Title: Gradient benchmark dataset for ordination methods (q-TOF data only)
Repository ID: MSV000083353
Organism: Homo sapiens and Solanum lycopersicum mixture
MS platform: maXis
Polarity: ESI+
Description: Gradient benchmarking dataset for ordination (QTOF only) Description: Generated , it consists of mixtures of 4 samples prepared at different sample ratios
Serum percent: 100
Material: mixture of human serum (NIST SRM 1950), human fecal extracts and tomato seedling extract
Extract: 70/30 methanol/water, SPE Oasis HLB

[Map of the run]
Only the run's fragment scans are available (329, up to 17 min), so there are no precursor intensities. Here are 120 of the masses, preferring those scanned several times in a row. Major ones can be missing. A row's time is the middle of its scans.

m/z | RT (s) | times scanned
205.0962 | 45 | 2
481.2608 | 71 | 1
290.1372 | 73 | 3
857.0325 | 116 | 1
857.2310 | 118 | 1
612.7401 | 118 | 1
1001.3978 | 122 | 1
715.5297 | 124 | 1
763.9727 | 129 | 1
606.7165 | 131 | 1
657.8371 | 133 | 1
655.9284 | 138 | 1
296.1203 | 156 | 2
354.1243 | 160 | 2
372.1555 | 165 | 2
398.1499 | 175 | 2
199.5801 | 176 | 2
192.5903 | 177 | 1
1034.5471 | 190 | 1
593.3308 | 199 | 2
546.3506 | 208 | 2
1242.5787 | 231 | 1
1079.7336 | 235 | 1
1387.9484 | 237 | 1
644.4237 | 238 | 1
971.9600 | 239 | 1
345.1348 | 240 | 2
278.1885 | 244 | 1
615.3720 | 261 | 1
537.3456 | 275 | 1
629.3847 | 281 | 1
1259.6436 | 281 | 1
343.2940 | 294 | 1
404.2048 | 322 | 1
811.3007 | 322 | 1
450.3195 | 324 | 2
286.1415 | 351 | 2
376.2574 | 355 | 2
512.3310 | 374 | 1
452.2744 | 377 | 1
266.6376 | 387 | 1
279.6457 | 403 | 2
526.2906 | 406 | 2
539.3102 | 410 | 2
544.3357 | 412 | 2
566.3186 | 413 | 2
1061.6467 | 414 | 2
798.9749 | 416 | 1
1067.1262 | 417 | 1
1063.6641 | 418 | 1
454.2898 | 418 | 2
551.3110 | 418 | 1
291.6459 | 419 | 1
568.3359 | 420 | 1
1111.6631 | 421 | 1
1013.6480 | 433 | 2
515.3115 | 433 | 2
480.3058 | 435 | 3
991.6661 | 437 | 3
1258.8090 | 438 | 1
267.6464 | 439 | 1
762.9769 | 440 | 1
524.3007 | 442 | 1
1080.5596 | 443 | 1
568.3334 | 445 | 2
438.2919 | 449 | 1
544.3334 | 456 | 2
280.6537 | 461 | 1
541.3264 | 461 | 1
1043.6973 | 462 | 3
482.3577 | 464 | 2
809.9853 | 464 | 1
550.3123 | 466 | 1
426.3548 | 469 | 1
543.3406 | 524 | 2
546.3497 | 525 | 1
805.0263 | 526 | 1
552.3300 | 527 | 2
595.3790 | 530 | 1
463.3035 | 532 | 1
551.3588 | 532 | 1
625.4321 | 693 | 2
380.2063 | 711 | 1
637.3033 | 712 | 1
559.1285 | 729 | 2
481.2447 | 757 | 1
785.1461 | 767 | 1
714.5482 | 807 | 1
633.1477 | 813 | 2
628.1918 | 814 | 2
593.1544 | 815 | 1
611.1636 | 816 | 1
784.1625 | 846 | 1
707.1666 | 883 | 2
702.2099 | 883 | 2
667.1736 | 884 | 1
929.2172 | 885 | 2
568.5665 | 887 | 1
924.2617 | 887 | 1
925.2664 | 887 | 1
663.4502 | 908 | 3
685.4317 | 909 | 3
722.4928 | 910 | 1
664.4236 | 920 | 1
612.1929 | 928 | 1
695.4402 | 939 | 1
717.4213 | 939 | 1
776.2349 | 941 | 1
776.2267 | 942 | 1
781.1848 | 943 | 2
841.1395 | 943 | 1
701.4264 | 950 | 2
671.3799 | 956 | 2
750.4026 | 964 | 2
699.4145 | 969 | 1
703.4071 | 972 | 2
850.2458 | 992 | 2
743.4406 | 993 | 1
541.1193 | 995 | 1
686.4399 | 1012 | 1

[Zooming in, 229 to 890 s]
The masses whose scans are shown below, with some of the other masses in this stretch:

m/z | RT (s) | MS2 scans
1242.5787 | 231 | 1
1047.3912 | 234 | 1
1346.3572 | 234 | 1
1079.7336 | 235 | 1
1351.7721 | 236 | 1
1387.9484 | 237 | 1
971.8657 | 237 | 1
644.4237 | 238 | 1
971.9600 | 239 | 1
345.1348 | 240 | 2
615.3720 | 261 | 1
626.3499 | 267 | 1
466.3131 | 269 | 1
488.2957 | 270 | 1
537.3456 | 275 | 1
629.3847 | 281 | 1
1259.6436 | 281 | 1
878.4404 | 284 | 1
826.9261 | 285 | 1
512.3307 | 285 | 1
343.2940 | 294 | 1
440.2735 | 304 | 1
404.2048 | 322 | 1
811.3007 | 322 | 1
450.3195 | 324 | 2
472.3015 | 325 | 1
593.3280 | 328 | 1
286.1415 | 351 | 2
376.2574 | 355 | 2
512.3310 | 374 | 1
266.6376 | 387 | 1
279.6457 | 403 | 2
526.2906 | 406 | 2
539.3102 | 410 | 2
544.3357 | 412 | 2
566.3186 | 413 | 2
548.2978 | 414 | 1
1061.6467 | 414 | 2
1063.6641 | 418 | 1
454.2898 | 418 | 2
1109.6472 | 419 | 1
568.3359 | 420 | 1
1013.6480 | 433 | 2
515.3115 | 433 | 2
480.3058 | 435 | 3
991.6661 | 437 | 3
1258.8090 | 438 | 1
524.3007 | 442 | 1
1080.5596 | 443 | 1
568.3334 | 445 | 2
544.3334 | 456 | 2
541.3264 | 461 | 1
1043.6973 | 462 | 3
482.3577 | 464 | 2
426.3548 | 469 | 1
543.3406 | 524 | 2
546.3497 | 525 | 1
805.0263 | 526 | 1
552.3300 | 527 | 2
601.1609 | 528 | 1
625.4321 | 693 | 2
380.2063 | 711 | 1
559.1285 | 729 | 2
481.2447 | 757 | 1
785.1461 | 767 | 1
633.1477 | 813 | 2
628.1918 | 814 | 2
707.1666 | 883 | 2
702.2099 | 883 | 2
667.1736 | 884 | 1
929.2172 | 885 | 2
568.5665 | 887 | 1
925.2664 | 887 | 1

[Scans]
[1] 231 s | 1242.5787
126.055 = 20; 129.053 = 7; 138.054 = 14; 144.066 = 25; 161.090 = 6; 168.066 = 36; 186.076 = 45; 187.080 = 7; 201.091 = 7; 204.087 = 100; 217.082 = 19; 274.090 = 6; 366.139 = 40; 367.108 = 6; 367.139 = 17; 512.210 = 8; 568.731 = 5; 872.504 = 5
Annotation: Fragments with one fitting formula: 168.066 C8H10NO3+, 126.055 C6H8NO2+. No confident formula. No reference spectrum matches.

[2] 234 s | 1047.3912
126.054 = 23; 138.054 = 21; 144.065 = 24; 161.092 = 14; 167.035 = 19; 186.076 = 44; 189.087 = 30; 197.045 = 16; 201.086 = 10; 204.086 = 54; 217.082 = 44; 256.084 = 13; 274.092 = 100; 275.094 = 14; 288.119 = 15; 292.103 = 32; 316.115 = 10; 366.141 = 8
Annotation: Fragments with one fitting formula: 161.092 C6H13N2O3+, 144.065 C6H10NO3+, 138.054 C7H8NO2+. No confident formula. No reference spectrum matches.

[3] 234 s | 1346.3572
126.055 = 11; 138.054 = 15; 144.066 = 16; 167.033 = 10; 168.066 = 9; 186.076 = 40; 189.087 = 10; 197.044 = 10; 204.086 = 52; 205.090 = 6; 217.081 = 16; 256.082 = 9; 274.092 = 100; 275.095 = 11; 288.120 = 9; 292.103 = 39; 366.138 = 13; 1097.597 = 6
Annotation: Fragments with one fitting formula: 144.066 C6H10NO3+, 126.055 C6H8NO2+. No confident formula. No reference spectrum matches.

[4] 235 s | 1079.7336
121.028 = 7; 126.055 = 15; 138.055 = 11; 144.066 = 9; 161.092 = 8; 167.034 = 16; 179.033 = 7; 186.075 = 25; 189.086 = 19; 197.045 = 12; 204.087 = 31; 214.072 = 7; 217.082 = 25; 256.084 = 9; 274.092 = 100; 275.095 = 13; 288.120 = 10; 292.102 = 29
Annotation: Fragments with one fitting formula: 161.092 C6H13N2O3+, 144.066 C6H10NO3+, 138.055 C7H8NO2+, 126.055 C6H8NO2+. No confident formula. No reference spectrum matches.

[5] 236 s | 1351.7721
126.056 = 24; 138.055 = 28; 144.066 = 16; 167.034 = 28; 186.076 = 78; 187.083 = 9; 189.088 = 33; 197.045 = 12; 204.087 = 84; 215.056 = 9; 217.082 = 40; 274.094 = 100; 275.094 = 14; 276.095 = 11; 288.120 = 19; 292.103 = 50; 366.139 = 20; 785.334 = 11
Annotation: Fragments with one fitting formula: 144.066 C6H10NO3+, 138.055 C7H8NO2+. No confident formula. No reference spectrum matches.

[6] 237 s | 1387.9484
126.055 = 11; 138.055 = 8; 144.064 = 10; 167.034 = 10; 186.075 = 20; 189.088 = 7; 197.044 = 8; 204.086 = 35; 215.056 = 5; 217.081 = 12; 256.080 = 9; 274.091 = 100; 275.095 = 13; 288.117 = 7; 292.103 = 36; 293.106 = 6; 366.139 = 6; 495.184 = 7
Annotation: Fragments with one fitting formula: 138.055 C7H8NO2+, 126.055 C6H8NO2+. No confident formula. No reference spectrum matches.

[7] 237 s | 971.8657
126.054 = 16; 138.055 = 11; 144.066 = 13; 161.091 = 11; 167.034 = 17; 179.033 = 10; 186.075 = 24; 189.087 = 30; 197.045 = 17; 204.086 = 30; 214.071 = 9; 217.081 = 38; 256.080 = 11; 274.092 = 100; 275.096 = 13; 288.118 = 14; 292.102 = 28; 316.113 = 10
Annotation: Fragments with one fitting formula: 144.066 C6H10NO3+, 138.055 C7H8NO2+. No confident formula. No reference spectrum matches.

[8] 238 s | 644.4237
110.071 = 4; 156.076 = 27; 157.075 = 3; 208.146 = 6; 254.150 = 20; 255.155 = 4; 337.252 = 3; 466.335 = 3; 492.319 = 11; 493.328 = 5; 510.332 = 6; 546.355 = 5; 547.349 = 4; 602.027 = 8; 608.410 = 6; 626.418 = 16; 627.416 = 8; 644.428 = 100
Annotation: Best ion formula, uncertain: C36H58N3O7+. This scan alone may not settle the call.
Peaks:
110.071 C5H8N3+
156.076 C6H10N3O2+
208.146 C13H20O2+•
254.150 C12H20N3O3+
337.252 C24H33O+
466.335 C33H42N2+•
492.319 C27H44N2O6+•
510.332 C30H44N3O4+
547.349 C31H49NO7+•
644.428 C36H58N3O7+ precursor

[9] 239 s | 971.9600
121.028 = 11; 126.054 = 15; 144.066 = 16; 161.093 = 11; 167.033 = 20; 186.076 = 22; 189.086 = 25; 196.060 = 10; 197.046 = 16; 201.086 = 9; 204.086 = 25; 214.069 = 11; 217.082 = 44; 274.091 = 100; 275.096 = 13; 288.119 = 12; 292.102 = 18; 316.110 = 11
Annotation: No confident formula. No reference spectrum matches.

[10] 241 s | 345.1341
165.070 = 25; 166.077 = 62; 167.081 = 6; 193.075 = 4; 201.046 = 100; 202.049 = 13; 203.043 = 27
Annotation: [M+H]+ of C19H21ClN2O2, probably De(carboxymethoxy) cetirizine acetic acid, O=C(O)CN1CCN(C(c2ccccc2)c2ccc(Cl)cc2)CC1. Class: Benzene and substituted derivatives.
Chance of each structure for C19H21ClN2O2 [M+H]+:
De(carboxymethoxy) cetirizine acetic acid, O=C(O)CN1CCN(C(c2ccccc2)c2ccc(Cl)cc2)CC1: 78%
not listed: 22%
Peaks:
165.070 C13H9+
166.077 C13H10+•
193.075 C13H9N2+
201.046 C13H10Cl+

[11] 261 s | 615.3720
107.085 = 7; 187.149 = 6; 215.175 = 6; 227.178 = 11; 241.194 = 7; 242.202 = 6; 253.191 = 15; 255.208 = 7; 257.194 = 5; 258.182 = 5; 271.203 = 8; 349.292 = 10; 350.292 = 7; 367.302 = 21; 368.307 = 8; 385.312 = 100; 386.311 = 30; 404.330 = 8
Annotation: Best ion formula, uncertain: C32H55O11+. The call may need more than this one scan.

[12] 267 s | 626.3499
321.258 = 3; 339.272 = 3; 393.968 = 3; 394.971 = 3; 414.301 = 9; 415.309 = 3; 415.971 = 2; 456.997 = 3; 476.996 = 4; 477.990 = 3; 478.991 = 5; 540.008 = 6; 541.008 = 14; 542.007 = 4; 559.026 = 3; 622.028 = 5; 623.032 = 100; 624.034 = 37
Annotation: Composition C32H52NO11+; not identified further. Much of the strong signal is not assigned to this ion.

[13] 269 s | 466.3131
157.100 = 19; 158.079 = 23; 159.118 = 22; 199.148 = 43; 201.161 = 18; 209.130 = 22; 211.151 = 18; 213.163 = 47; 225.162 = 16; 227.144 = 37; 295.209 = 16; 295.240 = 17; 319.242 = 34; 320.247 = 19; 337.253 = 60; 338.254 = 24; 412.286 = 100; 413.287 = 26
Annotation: [M+H]+ of C26H43NO6: glycocholic acid, CC(CCC(=O)NCC(=O)O)C1CCC2C3C(O)CC4CC(O)CCC4(C)C3CC(O)C12C, or an isomer much like it. Class: Steroids and steroid derivatives.
Chance of each structure for C26H43NO6 [M+H]+:
glycocholic acid, CC(CCC(=O)NCC(=O)O)C1CCC2C3C(O)CC4CC(O)CCC4(C)C3CC(O)C12C: 44%
not listed: 56%
Peaks:
199.148 C15H19+
213.163 C16H21+
319.242 C24H31+
337.253 C24H33O+
412.286 C26H38NO3+ loss of 3 H2O

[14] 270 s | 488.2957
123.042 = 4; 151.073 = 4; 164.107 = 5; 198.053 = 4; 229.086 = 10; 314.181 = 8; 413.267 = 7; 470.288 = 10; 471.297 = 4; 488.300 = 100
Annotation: Appears at about the same time as scan 13, and the two masses fit one molecule, C26H43NO6, as [M+H]+ there and [M+Na]+ here. The ion is then C26H43NNaO6+.
Chance of each structure for C26H43NO6 [M+Na]+:
CC(CCC(=O)NCC(=O)O)C1CCC2C3CC(O)C4CC(O)CCC4(C)C3CC(O)C12C: 11%
CC(CCC(=O)NCC(=O)O)C1CCC2C3(O)CCC4CC(O)CCC4(C)C3CC(O)C12C: 4%
glycohyocholic acid, CC(CCC(=O)NCC(=O)O)C1CCC2C3C(O)C(O)C4CC(O)CCC4(C)C3CCC12C: 4%
CC(CCC(=O)O)C1CCC2C3C(O)CC4CC(OC(=O)CN)CCC4(C)C3CC(O)C12C: 3%
glycocholic acid, CC(CCC(=O)NCC(=O)O)C1CCC2C3C(O)CC4CC(O)CCC4(C)C3CC(O)C12C: 3%
not listed: 75%
Peaks:
123.042 C5H8NaO2+
151.073 C7H12NaO2+
164.107 C10H14NO+
198.053 C10H9NNaO2+
229.086 C14H13O3+
470.288 C26H41NNaO5+ loss of H2O
488.300 C26H43NNaO6+ precursor

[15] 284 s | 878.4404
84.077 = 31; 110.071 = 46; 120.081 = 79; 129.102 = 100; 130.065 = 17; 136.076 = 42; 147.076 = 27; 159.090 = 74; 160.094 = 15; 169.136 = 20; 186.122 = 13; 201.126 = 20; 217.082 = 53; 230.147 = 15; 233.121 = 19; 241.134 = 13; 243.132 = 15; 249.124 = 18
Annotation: Best ion formula, uncertain: C48H60N7O9+.
Peaks:
110.071 C5H8N3+
120.081 C8H10N+
129.102 C6H13N2O+
130.065 C9H8N+
136.076 C8H10NO+
147.076 C5H11N2O3+
201.126 C12H15N3+•
241.134 C15H17N2O+
243.132 C9H17N5O3+•
249.124 C13H17N2O3+

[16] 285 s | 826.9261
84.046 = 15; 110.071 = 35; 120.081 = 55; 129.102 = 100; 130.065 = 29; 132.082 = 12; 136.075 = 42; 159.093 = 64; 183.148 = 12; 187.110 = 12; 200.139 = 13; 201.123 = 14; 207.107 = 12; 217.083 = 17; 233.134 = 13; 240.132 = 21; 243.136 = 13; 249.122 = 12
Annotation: Fragments with one fitting formula: 130.065 C9H8N+, 129.102 C6H13N2O+, 120.081 C8H10N+, 110.071 C5H8N3+. Commonly read as 130.065 (indole methylene), 120.081 (phenylalanine immonium), 110.071 (histidine immonium), though other structures fit. No confident formula. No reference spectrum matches.

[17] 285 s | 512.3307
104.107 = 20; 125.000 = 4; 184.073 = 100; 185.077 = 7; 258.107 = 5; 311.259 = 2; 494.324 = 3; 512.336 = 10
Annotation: Tentatively the lipid LPC 16:0;O (C24H50NO8P, [M+H]+).
Peaks:
104.107 C5H14NO+
184.073 C5H15NO4P+
512.336 C24H51NO8P+ precursor

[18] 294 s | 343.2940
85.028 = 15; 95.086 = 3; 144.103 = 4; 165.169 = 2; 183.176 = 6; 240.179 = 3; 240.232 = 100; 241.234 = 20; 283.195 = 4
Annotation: Composition C19H39N2O3+; not identified further. Class: Carboxylic acids and derivatives. This scan alone may not settle the call.
Peaks:
85.028 C4H5O2+
144.103 C7H14NO2+
240.232 C15H30NO+

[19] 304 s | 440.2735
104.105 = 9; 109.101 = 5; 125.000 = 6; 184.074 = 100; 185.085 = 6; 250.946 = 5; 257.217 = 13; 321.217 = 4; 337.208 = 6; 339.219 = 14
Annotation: Probably LPC 12:0, C20H42NO7P, as [M+H]+.
Peaks:
109.101 C8H13+
125.000 C2H6O4P+
184.074 C5H15NO4P+
321.217 C16H34O4P+

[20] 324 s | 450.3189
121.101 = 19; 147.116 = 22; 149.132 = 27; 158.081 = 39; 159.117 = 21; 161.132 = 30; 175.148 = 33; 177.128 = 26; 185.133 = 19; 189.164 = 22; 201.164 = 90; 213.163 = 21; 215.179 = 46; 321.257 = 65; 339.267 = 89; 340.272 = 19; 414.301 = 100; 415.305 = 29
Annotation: [M+H]+ of C26H43NO5; best candidate, uncertain: Glycoursodeoxycholic acid, CC(CCC(=O)NCC(=O)O)C1CCC2C3C(O)CC4CC(O)CCC4(C)C3CCC12C. Class: Steroids and steroid derivatives.
Chance of each structure for C26H43NO5 [M+H]+:
Glycoursodeoxycholic acid, CC(CCC(=O)NCC(=O)O)C1CCC2C3C(O)CC4CC(O)CCC4(C)C3CCC12C: 68%
glycodeoxycholic acid, CC(CCC(=O)NCC(=O)O)C1CCC2C3CCC4CC(O)CCC4(C)C3CC(O)C12C: 3%
not listed: 29%
Peaks:
121.101 C9H13+
147.116 C11H15+
149.132 C11H17+
158.081 C7H12NO3+
159.117 C12H15+
161.132 C12H17+
175.148 C13H19+
177.128 C12H17O+
189.164 C14H21+
201.164 C15H21+
213.163 C16H21+
215.179 C16H23+
321.257 C24H33+
339.267 C24H35O+
414.301 C26H40NO3+ loss of 2 H2O

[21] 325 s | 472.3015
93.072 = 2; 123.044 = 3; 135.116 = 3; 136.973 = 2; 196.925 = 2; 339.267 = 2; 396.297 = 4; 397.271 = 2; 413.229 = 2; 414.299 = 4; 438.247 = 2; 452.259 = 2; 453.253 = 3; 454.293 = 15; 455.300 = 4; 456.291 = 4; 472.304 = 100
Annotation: Elutes with scan 20, and the two masses fit one molecule, C26H43NO5, as [M+H]+ there and [M+Na]+ here. The ion is then C26H43NNaO5+.
Chance of each structure for C26H43NO5 [M+Na]+:
glycodeoxycholic acid, CC(CCC(=O)NCC(=O)O)C1CCC2C3CCC4CC(O)CCC4(C)C3CC(O)C12C: 17%
Glycohyodeoxycholic acid, CC(CCC(=O)NCC(=O)O)C1CCC2C3CC(O)C4CC(O)CCC4(C)C3CCC12C: 12%
not listed: 71%
Peaks:
123.044 C7H7O2+
135.116 C10H15+
339.267 C24H35O+
397.271 C24H38NaO3+ loss of C2H5NO2
413.229 C23H34NaO5+ loss of C3H9N
454.293 C26H41NNaO4+ loss of H2O
455.300 C26H42NNaO4+•
472.304 C26H43NNaO5+ precursor

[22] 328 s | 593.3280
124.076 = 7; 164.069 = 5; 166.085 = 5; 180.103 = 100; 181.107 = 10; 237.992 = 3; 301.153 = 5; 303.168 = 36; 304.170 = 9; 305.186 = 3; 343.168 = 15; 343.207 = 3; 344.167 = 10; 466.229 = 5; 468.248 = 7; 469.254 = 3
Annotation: Composition C33H45N4O6+; not identified further.

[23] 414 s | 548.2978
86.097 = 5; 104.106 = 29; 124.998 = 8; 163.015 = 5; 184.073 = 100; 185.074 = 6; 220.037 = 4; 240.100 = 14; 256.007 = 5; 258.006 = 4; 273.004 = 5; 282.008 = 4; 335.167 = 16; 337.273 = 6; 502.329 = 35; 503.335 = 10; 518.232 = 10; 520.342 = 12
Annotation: Fragments with one fitting formula: 104.106 C5H14NO+, 86.097 C5H12N+. Commonly read as 104.106 (choline), though other structures fit. No confident formula. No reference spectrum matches.

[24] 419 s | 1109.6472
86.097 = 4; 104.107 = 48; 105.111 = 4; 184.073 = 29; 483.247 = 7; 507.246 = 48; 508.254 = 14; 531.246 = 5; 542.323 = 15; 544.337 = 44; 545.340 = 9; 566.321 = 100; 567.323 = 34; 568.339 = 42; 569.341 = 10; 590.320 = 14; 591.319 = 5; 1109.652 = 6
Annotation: Best ion formula, uncertain: C56H100N2NaO14P2+. Much of the strong signal is not assigned to this ion.

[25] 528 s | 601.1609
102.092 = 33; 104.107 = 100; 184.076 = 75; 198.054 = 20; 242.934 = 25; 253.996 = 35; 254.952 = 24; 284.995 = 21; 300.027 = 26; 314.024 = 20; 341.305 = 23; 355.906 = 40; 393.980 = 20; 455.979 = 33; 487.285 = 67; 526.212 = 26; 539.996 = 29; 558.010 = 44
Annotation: Fragments with one fitting formula: 104.107 C5H14NO+, 102.092 C5H12NO+. Commonly read as 104.107 (choline), though other structures fit. No confident formula. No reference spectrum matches.

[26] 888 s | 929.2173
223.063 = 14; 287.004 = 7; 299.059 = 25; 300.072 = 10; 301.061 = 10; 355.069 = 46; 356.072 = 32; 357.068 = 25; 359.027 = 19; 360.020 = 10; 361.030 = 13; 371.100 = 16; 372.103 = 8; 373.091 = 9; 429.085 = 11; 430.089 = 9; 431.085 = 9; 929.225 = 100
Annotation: Likely siloxane background ion.

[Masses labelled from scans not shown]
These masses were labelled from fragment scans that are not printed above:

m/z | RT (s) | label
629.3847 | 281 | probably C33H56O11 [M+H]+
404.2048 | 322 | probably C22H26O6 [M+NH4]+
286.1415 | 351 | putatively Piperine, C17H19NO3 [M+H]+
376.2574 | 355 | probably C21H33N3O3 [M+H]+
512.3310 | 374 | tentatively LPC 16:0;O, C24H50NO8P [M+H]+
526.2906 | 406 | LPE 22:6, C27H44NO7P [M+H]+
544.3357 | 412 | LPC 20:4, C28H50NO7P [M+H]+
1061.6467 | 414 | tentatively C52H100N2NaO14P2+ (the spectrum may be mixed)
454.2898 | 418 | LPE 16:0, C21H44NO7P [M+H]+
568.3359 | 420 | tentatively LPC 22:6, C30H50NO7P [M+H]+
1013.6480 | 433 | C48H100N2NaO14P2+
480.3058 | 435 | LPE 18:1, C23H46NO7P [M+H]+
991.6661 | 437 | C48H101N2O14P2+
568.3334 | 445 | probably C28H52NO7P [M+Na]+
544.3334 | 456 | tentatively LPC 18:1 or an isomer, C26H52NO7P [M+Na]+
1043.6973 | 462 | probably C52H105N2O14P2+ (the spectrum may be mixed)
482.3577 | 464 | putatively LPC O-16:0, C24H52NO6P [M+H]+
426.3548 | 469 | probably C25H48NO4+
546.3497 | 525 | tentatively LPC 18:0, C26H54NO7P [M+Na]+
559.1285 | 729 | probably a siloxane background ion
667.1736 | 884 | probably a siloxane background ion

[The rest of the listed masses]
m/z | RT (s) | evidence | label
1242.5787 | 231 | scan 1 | unknown
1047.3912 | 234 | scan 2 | unknown
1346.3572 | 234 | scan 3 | unknown
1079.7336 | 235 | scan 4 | unknown
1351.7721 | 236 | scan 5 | unknown
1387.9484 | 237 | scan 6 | unknown
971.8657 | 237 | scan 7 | unknown
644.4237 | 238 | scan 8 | tentatively C36H58N3O7+
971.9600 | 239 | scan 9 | unknown
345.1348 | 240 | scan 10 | likely De(carboxymethoxy) cetirizine acetic acid, C19H21ClN2O2 [M+H]+
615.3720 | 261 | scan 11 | tentatively C32H55O11+
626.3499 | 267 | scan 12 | probably C32H52NO11+ (the spectrum may be mixed)
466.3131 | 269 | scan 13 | glycocholic acid or an isomer, C26H43NO6 [M+H]+
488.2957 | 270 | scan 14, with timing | probably [M+Na]+ of the molecule that gives 466.3131 (glycocholic acid or an isomer)
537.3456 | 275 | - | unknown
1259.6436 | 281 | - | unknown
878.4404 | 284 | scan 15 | tentatively C48H60N7O9+
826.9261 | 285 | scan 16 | unknown
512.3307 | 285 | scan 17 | tentatively LPC 16:0;O, C24H50NO8P [M+H]+
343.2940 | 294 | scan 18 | probably C19H39N2O3+
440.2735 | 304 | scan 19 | likely LPC 12:0, C20H42NO7P [M+H]+, often an added standard
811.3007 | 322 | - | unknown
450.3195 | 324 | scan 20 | tentatively Glycoursodeoxycholic acid, C26H43NO5 [M+H]+
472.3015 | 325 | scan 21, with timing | probably [M+Na]+ of the molecule that gives 450.3195 (tentatively Glycoursodeoxycholic acid)
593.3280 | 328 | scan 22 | probably C33H45N4O6+
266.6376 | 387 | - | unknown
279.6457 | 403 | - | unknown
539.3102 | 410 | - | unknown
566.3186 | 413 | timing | probably [M+Na]+ of the molecule that gives 544.3357 (LPC 20:4)
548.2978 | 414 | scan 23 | unknown
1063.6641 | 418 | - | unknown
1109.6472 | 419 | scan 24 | tentatively C56H100N2NaO14P2+ (the spectrum may be mixed)
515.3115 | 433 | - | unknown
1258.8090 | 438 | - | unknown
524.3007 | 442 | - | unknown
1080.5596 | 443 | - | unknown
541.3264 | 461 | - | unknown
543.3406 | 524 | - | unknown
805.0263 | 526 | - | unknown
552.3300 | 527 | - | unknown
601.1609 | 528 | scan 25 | unknown
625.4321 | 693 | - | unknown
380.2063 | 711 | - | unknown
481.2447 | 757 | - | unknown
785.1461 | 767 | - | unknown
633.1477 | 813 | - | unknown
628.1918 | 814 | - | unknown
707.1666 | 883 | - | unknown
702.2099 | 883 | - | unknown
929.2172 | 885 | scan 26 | probably a siloxane background ion
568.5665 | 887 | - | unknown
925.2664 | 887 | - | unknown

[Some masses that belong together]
- At 269 s, 2 masses probably come from one molecule, glycocholic acid or an isomer (C26H43NO6): 466.3131 [M+H]+ and 488.2957 [M+Na]+.
- At 324 s, 2 masses probably come from one molecule, tentatively Glycoursodeoxycholic acid (C26H43NO5): 450.3195 [M+H]+ and 472.3015 [M+Na]+.
- At 412 s, 2 masses probably come from one molecule, LPC 20:4 (C28H50NO7P): 544.3357 [M+H]+ and 566.3186 [M+Na]+.